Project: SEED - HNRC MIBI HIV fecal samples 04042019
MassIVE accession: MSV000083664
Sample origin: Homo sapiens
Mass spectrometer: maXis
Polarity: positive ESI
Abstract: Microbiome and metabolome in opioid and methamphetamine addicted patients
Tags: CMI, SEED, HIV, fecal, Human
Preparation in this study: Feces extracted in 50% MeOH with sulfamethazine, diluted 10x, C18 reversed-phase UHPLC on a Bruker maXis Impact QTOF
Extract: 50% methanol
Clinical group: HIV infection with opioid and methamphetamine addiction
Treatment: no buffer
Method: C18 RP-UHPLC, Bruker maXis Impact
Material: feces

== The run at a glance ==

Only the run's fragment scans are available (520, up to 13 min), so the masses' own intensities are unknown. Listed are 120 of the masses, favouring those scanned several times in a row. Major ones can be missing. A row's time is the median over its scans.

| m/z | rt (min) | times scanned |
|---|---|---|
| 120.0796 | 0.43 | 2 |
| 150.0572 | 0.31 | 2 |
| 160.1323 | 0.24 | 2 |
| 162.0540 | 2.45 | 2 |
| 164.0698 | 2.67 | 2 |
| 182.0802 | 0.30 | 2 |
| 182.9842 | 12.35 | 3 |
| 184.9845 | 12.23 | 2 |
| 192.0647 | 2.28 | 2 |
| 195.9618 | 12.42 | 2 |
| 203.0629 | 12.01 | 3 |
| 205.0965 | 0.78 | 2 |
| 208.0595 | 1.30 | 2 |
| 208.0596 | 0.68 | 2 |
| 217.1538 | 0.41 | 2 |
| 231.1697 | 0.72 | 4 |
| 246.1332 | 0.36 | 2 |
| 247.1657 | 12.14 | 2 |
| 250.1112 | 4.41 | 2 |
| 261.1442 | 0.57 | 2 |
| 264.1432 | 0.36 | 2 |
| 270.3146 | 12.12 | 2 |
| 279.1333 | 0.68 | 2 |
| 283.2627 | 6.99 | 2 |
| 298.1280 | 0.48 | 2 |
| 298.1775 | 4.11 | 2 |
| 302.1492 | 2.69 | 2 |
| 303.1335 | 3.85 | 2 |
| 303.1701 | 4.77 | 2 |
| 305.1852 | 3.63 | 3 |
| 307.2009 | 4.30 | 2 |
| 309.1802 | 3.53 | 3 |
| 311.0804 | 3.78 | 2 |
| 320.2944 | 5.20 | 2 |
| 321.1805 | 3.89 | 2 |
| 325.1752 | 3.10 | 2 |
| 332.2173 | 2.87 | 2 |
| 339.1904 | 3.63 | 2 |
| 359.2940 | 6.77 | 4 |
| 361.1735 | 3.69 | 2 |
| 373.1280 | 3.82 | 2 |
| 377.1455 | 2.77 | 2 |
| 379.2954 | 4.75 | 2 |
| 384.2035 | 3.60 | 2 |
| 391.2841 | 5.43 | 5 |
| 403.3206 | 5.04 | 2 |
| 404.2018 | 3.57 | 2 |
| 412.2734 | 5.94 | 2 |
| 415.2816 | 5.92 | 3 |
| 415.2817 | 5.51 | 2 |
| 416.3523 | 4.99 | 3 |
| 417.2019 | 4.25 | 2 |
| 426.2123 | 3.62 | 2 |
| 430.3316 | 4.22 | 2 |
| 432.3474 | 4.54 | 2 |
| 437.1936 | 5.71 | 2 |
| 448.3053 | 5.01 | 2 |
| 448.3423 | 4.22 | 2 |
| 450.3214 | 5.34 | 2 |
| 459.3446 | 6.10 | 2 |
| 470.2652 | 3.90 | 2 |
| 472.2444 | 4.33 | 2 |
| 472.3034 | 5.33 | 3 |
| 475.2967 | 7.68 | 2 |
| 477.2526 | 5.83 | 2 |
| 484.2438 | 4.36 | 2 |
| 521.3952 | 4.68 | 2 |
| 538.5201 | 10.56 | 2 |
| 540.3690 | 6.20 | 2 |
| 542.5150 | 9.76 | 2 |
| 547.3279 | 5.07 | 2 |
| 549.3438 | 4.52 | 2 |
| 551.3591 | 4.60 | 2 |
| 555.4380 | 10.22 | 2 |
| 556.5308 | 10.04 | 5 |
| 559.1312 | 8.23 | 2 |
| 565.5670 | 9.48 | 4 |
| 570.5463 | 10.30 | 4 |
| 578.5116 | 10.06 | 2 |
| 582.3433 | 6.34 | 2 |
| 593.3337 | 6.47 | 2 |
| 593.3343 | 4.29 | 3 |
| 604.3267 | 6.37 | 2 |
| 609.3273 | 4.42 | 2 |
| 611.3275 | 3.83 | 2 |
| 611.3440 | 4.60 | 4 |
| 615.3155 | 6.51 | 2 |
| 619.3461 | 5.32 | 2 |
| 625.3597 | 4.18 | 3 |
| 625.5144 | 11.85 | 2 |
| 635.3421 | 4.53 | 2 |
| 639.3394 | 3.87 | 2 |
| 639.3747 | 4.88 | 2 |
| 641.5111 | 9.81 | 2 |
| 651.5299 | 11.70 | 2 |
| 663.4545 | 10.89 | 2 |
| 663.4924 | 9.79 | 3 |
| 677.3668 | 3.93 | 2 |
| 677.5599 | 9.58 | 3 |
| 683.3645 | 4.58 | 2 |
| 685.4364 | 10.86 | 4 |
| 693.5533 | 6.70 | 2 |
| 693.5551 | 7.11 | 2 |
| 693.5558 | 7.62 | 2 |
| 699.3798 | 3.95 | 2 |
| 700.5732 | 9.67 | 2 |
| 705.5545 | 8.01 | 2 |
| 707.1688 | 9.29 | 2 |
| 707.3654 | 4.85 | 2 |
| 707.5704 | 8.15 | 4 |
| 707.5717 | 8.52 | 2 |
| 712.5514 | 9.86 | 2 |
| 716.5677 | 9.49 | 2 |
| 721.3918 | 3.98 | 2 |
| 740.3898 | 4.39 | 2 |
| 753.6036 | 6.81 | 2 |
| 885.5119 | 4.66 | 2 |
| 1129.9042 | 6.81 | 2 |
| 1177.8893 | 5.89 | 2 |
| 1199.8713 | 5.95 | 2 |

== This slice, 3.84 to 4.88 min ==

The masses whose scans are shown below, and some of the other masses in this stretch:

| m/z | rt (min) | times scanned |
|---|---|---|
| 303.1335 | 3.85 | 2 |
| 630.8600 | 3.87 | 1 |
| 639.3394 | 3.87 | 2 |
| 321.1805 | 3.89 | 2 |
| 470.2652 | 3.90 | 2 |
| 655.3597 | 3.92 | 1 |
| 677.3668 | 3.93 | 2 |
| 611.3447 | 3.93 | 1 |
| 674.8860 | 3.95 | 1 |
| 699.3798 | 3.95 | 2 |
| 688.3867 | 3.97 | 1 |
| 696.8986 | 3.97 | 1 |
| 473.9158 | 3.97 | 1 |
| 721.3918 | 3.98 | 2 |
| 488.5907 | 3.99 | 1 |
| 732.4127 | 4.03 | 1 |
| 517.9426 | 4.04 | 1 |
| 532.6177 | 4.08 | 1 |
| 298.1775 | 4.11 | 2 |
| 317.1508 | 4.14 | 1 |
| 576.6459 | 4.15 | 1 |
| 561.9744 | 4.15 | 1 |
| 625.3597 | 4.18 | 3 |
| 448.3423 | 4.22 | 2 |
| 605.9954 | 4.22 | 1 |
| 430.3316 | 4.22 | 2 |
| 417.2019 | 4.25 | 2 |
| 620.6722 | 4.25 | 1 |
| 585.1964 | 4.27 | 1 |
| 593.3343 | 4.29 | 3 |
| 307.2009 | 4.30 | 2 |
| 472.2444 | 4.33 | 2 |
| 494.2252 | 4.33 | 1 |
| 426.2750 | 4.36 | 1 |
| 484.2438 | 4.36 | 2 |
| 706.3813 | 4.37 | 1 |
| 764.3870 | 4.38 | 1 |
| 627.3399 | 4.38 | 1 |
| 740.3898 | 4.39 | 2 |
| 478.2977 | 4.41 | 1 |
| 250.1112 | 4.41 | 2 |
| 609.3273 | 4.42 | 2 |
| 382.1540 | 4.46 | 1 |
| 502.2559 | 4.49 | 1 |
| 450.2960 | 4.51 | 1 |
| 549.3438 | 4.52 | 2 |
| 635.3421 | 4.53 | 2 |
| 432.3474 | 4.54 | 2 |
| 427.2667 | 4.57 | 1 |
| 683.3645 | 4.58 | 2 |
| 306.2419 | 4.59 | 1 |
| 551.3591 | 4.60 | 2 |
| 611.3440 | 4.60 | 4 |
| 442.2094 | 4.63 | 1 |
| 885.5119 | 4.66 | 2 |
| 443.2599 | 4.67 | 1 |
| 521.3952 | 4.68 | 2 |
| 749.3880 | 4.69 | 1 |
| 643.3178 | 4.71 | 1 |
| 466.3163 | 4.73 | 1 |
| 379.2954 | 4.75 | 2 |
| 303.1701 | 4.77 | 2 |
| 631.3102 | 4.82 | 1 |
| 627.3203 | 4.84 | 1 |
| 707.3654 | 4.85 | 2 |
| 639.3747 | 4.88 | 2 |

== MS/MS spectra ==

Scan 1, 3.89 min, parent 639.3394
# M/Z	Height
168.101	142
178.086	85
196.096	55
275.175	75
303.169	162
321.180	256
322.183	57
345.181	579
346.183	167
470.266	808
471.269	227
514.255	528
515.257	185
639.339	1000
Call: Likely formula C34H46N4O8 ([M+H]+, ion C34H47N4O8+). Estimated probability 0.77.
Peaks: 168.101: C9H14NO2+ | 178.086: C10H12NO2+ | 196.096: C10H14NO3+ | 275.175: C16H23N2O2+ | 303.169: C17H23N2O3+ | 639.339: C34H47N4O8+ precursor

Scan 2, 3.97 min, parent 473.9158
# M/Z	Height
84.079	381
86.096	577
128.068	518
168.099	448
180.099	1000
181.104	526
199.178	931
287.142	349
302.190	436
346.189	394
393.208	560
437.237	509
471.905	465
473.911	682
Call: Fragments with one fitting formula: 86.096 C5H12N+. Possible markers: 86.096 (leucine or isoleucine immonium).

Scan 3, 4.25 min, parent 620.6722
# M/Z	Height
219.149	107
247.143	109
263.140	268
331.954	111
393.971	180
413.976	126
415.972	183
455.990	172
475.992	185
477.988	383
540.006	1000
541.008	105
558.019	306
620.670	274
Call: Reads as inorganic or metal-containing ion. A better scan would help confirm this. Estimated probability 0.77.

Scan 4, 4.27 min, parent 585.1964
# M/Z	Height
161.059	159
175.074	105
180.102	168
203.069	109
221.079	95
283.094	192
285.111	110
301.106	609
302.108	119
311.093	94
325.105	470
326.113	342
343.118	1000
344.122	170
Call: Best ion formula, uncertain: C30H33O12+. Estimated probability 0.73.
Peaks: 161.059: C10H9O2+ | 175.074: C11H11O2+ | 203.069: C12H11O3+ | 221.079: C12H13O4+ | 283.094: C17H15O4+ | 285.111: C17H17O4+ | 301.106: C17H17O5+ | 325.105: C19H17O5+ | 326.113: C19H18O5+• | 343.118: C19H19O6+

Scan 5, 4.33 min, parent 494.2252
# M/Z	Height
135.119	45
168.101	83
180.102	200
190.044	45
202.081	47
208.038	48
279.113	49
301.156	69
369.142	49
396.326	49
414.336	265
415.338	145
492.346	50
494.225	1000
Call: Likely formula C25H33N3O6 ([M+Na]+, ion C25H33N3NaO6+). Another ion of the same compound would help confirm this. Estimated probability 0.86.
Peaks: 168.101: C9H14NO2+ | 180.102: C10H14NO2+ | 190.044: C5H8N3O5+ | 202.081: C7H12N3O4+ | 279.113: C17H15N2O2+ | 494.225: C25H33N3NaO6+ precursor

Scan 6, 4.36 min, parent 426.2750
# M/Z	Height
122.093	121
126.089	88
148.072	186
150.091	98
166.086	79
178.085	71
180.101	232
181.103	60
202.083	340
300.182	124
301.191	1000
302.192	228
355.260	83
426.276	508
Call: Fragments with one fitting formula: 166.086 C9H12NO2+, 150.091 C9H12NO+.

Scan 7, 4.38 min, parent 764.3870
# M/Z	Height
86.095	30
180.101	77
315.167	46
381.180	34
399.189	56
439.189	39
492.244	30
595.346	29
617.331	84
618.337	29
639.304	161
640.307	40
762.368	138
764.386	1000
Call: Best ion formula, uncertain: C40H54N5O10+. Estimated probability 0.56.
Peaks: 86.095: C5H12N+ | 180.101: C10H14NO2+ | 399.189: C22H27N2O5+ | 439.189: C29H27O4+ | 639.304: C38H43N2O7+ | 764.386: C40H54N5O10+ precursor
Ranked candidates for C40H53N5O10 [M+H]+: succinyl-Leu-Leu-Val-Tyr-7-amino-4-methylcoumarin, Cc1cc(=O)oc2cc(NC(=O)C(Cc3ccc(O)cc3)NC(=O)C(NC(=O)C(CC(C)C)NC(=O)C(CC(C)C)NC(=O)CCC(=O)O)C(C)C)ccc12: 0.40 | other: 0.60

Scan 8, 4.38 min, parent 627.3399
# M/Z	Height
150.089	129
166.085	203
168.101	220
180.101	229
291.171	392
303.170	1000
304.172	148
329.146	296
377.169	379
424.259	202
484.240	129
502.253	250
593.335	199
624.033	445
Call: Best ion formula, uncertain: C33H47N4O8+. Another ion of the same compound would help confirm this. Estimated probability 0.76.
Peaks: 150.089: C9H12NO+ | 166.085: C9H12NO2+ | 168.101: C9H14NO2+ | 180.101: C10H14NO2+ | 329.146: C18H21N2O4+ | 377.169: C19H25N2O6+ | 484.240: C26H34N3O6+

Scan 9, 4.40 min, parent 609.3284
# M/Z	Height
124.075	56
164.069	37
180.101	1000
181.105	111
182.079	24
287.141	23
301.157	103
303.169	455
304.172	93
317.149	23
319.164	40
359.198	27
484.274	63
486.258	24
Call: Likely formula C33H44N4O7 ([M+H]+, ion C33H45N4O7+). Estimated probability 0.85.
Peaks: 124.075: C7H10NO+ | 180.101: C10H14NO2+ | 301.157: C22H21O+ | 303.169: C17H23N2O3+ | 319.164: C17H23N2O4+ | 484.274: C27H38N3O5+

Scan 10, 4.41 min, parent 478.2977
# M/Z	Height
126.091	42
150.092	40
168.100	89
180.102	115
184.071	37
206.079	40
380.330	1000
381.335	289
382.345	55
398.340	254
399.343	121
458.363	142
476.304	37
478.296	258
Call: Best ion formula, uncertain: C27H44NO4S+. Estimated probability 0.52.
Peaks: 126.091: C7H12NO+ | 168.100: C9H14NO2+ | 180.102: C10H14NO2+ | 380.330: C27H42N+ (H2O4S lost) | 382.345: C27H44N+ (O4S lost) | 398.340: C27H44NO+ (SO3 lost) | 478.296: C27H44NO4S+ precursor

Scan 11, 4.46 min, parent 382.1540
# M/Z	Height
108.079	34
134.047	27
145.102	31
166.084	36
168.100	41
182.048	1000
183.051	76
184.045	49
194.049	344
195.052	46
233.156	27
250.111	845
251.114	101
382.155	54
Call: [M+H]+ of C16H23N5O4S, probably CSc1nc(NCC=C(C)C)c2ncn(C3OC(CO)C(O)C3O)c2n1. Estimated probability 0.74. Likely class: Purine nucleosides.
Peaks: 168.100: C9H14NO2+ | 184.045: C5H6N5O3+ | 194.049: C7H8N5S+ | 250.111: C11H16N5S+ (*n1cnc2c(NCC=C(C)C)nc(SC)nc21) | 382.155: C16H24N5O4S+ precursor
Ranked candidates for C16H23N5O4S [M+H]+: CSc1nc(NCC=C(C)C)c2ncn(C3OC(CO)C(O)C3O)c2n1: 0.74 | other: 0.26

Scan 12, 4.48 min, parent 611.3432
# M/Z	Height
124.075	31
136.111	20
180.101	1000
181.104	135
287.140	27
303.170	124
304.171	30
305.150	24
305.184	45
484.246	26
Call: Best ion formula, uncertain: C33H47N4O7+. Estimated probability 0.88. Likely class: Tetrapyrroles and derivatives.
Peaks: 180.101: C10H14NO2+ | 303.170: C17H23N2O3+ | 305.184: C17H25N2O3+

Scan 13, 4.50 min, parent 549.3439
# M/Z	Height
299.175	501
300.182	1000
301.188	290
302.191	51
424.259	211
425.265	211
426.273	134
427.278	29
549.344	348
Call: Likely formula C32H44N4O4 ([M+H]+, ion C32H45N4O4+). Estimated probability 0.88. Likely class: Tetrapyrroles and derivatives. A better scan would help confirm this.
Peaks: 300.182: C18H24N2O2+• | 425.265: C27H37O4+ | 549.344: C32H45N4O4+ precursor

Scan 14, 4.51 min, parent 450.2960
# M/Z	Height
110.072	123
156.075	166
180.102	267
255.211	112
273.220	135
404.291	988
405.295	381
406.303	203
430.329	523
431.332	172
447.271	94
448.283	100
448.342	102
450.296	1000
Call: Best ion formula, uncertain: C27H41NNaO3+. Another ion of the same compound would help confirm this. Estimated probability 0.53.
Peaks: 180.102: C10H14NO2+ | 255.211: C19H27+ | 273.220: C19H29O+ | 404.291: C26H39NNaO+ (CH2O2 lost) | 406.303: C26H41NNaO+ (CO2 lost) | 450.296: C27H41NNaO3+ precursor

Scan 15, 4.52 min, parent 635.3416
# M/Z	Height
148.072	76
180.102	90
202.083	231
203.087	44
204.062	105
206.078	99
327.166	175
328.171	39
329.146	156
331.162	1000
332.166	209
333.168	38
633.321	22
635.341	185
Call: Likely formula C33H48N4O7 ([M+Na]+, ion C33H48N4NaO7+). Estimated probability 0.80. Likely class: Tetrapyrroles and derivatives. Another ion of the same compound would help confirm this.
Peaks: 180.102: C10H14NO2+ | 202.083: C10H13NNaO2+ | 204.062: C9H11NNaO3+ | 206.078: C9H13NNaO3+ | 635.341: C33H48N4NaO7+ precursor

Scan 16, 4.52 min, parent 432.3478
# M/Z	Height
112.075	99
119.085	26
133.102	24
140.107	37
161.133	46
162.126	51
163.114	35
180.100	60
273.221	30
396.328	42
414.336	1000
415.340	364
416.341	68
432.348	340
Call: [M+H]+ of C27H45NO3; a weak lead is CC1CNC2C(C)C3C(CC4C5CCC6CC(O)CCC6(C)C5CCC43C)OC2(O)C1 or something close to it. Estimated probability 0.51.
Peaks: 112.075: C6H10NO+ | 161.133: C12H17+ | 162.126: C11H16N+ | 180.100: C10H14NO2+ | 414.336: C27H44NO2+ (H2O lost) | 432.348: C27H46NO3+ precursor
Ranked candidates for C27H45NO3 [M+H]+: CC1CNC2C(C)C3C(CC4C5CCC6CC(O)CCC6(C)C5CCC43C)OC2(O)C1: 0.35 | CC1CNC2(CC1O)OC1CC3C4CCC5CC(O)CCC5(C)C4CCC3(C)C1C2C: 0.06 | Peimine, CC1CCC2N(C1)CC1C3CC4C(CC(O)C5CC(O)CCC54C)C3CCC1C2(C)O: 0.03 | other: 0.56

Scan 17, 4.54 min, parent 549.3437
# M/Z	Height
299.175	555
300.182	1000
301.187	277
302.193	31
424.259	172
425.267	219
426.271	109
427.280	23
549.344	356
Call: Likely formula C32H44N4O4 ([M+H]+, ion C32H45N4O4+). Estimated probability 0.89. Likely class: Tetrapyrroles and derivatives. A better scan would help confirm this.
Peaks: 299.175: C18H23N2O2+ | 300.182: C18H24N2O2+• | 425.267: C27H37O4+ | 549.344: C32H45N4O4+ precursor

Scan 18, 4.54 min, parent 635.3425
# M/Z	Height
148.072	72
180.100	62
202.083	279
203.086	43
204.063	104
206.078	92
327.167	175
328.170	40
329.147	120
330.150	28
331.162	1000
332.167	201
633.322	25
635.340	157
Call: Likely formula C33H48N4O7 ([M+Na]+, ion C33H48N4NaO7+). Another ion of the same compound would help confirm this. Estimated probability 0.81.
Peaks: 180.100: C10H14NO2+ | 202.083: C10H13NNaO2+ | 635.340: C33H48N4NaO7+ precursor

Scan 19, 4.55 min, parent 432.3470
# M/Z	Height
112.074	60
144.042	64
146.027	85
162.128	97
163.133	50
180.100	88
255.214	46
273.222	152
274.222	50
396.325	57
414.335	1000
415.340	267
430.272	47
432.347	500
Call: [M+H]+ of C27H45NO3; a weak lead is CC1CNC2C(C)C3C(CC4C5CCC6CC(O)CCC6(C)C5CCC43C)OC2(O)C1 or something close to it. Estimated probability 0.50.
Peaks: 162.128: C11H16N+ | 180.100: C10H14NO2+ | 396.325: C27H42NO+ (2 H2O lost) | 414.335: C27H44NO2+ (H2O lost) | 432.347: C27H46NO3+ precursor
Ranked candidates for C27H45NO3 [M+H]+: CC1CNC2C(C)C3C(CC4C5CCC6CC(O)CCC6(C)C5CCC43C)OC2(O)C1: 0.35 | CC1CNC2(CC1O)OC1CC3C4CCC5CC(O)CCC5(C)C4CCC3(C)C1C2C: 0.06 | Peimine, CC1CCC2N(C1)CC1C3CC4C(CC(O)C5CC(O)CCC54C)C3CCC1C2(C)O: 0.03 | other: 0.56

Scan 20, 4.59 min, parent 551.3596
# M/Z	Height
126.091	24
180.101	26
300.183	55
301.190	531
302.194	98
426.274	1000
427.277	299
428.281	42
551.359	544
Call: Best ion formula, uncertain: C32H47N4O4+. Estimated probability 0.50.
Peaks: 301.190: C18H25N2O2+ | 551.359: C32H47N4O4+ precursor

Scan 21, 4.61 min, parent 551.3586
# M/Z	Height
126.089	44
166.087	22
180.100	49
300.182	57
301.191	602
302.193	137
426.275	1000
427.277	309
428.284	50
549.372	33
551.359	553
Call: Best ion formula, uncertain: C32H47N4O4+. Estimated probability 0.50.
Peaks: 180.100: C10H14NO2+ | 301.191: C18H25N2O2+ | 551.359: C32H47N4O4+ precursor

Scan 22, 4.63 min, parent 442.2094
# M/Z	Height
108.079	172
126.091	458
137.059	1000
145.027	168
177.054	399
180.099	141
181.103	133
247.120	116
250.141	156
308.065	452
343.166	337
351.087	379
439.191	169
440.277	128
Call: Not annotated.

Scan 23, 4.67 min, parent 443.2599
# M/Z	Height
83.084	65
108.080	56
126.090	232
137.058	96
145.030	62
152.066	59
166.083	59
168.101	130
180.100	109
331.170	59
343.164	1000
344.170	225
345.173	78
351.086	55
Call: Fragments with one fitting formula: 108.080 C7H10N+, 83.084 C6H11+.

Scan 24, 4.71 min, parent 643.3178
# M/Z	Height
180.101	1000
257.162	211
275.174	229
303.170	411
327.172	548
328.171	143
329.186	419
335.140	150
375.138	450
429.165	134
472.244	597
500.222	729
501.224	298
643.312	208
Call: Best ion formula, uncertain: C33H47N4O7S+. A better scan would help confirm this. Estimated probability 0.77.
Peaks: 180.101: C10H14NO2+ | 257.162: C16H21N2O+ | 275.174: C16H23N2O2+ | 643.312: C33H47N4O7S+ precursor

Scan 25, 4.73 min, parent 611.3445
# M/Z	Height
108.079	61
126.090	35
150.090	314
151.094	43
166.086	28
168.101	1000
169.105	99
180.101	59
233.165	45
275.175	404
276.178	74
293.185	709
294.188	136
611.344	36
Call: Best ion formula, uncertain: C33H47N4O7+. Estimated probability 0.85. Likely class: Tetrapyrroles and derivatives.
Peaks: 108.079: C7H10N+ | 150.090: C9H12NO+ | 168.101: C9H14NO2+ | 180.101: C10H14NO2+ | 233.165: C14H21N2O+ | 275.175: C16H23N2O2+ | 293.185: C16H25N2O3+ | 611.344: C33H47N4O7+ precursor

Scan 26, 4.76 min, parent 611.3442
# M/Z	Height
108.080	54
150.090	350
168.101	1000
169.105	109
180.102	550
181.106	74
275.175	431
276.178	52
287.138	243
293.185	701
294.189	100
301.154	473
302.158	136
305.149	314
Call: Best ion formula, uncertain: C33H47N4O7+. A better scan would help confirm this. Estimated probability 0.83.
Peaks: 108.080: C7H10N+ | 150.090: C9H12NO+ | 168.101: C9H14NO2+ | 180.102: C10H14NO2+ | 275.175: C16H23N2O2+ | 287.138: C16H19N2O3+ | 293.185: C16H25N2O3+ | 301.154: C17H21N2O3+ | 305.149: C16H21N2O4+

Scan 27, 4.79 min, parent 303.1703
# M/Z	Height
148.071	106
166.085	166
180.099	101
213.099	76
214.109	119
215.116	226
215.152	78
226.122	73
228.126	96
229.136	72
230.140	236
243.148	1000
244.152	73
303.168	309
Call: [M+H]+ of C17H22N2O3; a weak lead is CCC1=C(C)C(=O)NC1=Cc1[nH]c(C)c(CCC(=O)O)c1C or something close to it. Estimated probability 0.51.
Peaks: 166.085: C9H12NO2+ | 214.109: C13H14N2O+• | 215.116: C13H15N2O+ (C4H8O2 lost) | 215.152: C14H19N2+ (C3H4O3 lost) | 226.122: C15H16NO+ (C2H7NO2 lost) | 230.140: C14H18N2O+• | 243.148: C15H19N2O+ (C2H4O2 lost) | 303.168: C17H23N2O3+ precursor
Ranked candidates for C17H22N2O3 [M+H]+: CCC1=C(C)C(=O)NC1=Cc1[nH]c(C)c(CCC(=O)O)c1C: 0.20 | CCC1=C(CC)C(=Cc2[nH]cc(CCC(=O)O)c2C)NC1=O: 0.04 | CCC1=C(C)C(=O)NC1=Cc1cc(C)c(CCCC(=O)O)[nH]1: 0.03 | other: 0.73

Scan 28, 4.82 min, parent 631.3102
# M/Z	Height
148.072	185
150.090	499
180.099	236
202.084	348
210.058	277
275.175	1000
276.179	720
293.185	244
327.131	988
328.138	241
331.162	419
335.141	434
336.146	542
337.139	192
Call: Likely formula C33H44N4O7 ([M+Na]+, ion C33H44N4NaO7+). Another ion of the same compound would help confirm this. Estimated probability 0.83.
Peaks: 148.072: C7H11NNaO+ | 150.090: C9H12NO+ | 180.099: C8H15NNaO2+ | 202.084: C12H12NO2+ | 276.179: C13H26NO5+ | 335.141: C25H19O+

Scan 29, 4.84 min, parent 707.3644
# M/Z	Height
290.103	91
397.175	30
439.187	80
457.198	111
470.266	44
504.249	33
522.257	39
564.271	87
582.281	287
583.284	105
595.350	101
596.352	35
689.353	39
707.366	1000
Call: Losses from the precursor: H2O to 689.353. Tentative formulas, best first: C38H51N4O9+ 0.13.

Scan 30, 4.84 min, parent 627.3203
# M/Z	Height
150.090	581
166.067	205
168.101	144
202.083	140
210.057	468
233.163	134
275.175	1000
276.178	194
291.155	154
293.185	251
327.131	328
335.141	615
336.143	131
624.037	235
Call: Likely formula C33H46N4O6S ([M+H]+, ion C33H47N4O6S+). Estimated probability 0.76.
Peaks: 150.090: C9H12NO+ | 166.067: C9H12NS+ | 168.101: C9H14NO2+ | 210.057: C10H12NO2S+ | 233.163: C14H21N2O+ | 291.155: C12H23N2O6+

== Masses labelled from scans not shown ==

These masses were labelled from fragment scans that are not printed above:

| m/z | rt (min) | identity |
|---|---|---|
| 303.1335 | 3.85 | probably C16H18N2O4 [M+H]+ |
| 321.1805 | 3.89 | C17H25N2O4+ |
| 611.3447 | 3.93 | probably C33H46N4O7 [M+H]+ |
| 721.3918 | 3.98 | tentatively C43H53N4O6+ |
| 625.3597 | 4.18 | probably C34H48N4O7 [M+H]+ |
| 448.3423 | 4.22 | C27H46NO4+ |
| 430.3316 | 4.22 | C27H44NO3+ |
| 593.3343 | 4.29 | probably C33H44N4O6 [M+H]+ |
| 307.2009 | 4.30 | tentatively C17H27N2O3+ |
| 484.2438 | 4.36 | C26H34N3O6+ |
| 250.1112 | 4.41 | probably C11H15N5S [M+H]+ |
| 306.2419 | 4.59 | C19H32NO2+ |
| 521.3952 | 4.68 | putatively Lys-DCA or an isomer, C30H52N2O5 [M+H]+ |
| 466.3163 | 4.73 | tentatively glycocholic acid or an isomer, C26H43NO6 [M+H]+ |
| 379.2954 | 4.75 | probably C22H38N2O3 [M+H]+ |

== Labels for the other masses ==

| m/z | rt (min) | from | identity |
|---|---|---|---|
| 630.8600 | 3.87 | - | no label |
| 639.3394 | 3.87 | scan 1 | probably C34H46N4O8 [M+H]+ |
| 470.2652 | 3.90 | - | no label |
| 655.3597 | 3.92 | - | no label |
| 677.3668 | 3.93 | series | probably a PEG-type polymer or detergent, in a series with steps of C2H4O |
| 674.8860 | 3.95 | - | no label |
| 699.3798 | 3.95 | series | probably a PEG-type polymer or detergent, in a series with steps of C2H4O |
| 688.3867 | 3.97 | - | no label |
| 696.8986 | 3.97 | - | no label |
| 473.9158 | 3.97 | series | probably a PEG-type polymer or detergent, in a series with steps of C2H4O |
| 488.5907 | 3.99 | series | probably a PEG-type polymer or detergent, in a series with steps of C2H4O |
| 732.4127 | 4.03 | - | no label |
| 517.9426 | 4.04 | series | probably a PEG-type polymer or detergent, in a series with steps of C2H4O |
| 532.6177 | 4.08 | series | probably a PEG-type polymer or detergent, in a series with steps of C2H4O |
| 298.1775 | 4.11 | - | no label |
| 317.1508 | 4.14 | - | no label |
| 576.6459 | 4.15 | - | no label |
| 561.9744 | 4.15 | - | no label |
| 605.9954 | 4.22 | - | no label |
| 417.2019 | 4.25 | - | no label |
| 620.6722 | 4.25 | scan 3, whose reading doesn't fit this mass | no label |
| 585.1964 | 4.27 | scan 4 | tentatively C30H33O12+ |
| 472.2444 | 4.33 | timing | probably [M+H]+ of the molecule that gives 494.2252 (C25H33N3O6) |
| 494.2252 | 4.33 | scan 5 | probably C25H33N3O6 [M+Na]+ |
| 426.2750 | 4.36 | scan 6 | no label |
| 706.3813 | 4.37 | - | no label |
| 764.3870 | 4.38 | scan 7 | tentatively C40H54N5O10+ |
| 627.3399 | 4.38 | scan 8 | tentatively C33H47N4O8+ |
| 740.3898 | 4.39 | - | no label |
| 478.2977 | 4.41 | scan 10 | tentatively C27H44NO4S+ |
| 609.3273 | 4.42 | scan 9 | probably C33H44N4O7 [M+H]+ |
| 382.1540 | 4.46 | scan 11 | likely CSc1nc(NCC=C(C)C)c2ncn(C3OC(CO)C(O)C3O)c2n1, C16H23N5O4S [M+H]+ |
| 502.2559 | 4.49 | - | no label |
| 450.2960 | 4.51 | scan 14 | tentatively C27H41NNaO3+ |
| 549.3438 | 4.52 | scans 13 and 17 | probably C32H44N4O4 [M+H]+ |
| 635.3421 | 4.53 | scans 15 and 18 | probably C33H48N4O7 [M+Na]+ |
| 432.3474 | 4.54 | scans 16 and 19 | tentatively CC1CNC2C(C)C3C(CC4C5CCC6CC(O)CCC6(C)C5CCC43C)OC2(O)C1 or an isomer, C27H45NO3 [M+H]+ |
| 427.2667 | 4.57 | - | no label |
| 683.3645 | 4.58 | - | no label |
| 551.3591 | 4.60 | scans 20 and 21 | tentatively C32H47N4O4+ |
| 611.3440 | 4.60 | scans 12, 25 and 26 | tentatively C33H47N4O7+ |
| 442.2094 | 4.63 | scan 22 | no label |
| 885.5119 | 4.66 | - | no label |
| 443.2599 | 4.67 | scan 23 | no label |
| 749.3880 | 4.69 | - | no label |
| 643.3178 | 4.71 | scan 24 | tentatively C33H47N4O7S+ |
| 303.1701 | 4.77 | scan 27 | tentatively CCC1=C(C)C(=O)NC1=Cc1[nH]c(C)c(CCC(=O)O)c1C or an isomer, C17H22N2O3 [M+H]+ |
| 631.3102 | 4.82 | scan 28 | probably C33H44N4O7 [M+Na]+ |
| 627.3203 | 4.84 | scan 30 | probably C33H46N4O6S [M+H]+ |
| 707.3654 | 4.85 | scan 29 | no label |
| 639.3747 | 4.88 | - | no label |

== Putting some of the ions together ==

- At 4.33 min, 2 masses probably come from one molecule, C25H33N3O6: 494.2252 [M+Na]+ and 472.2444 [M+H]+.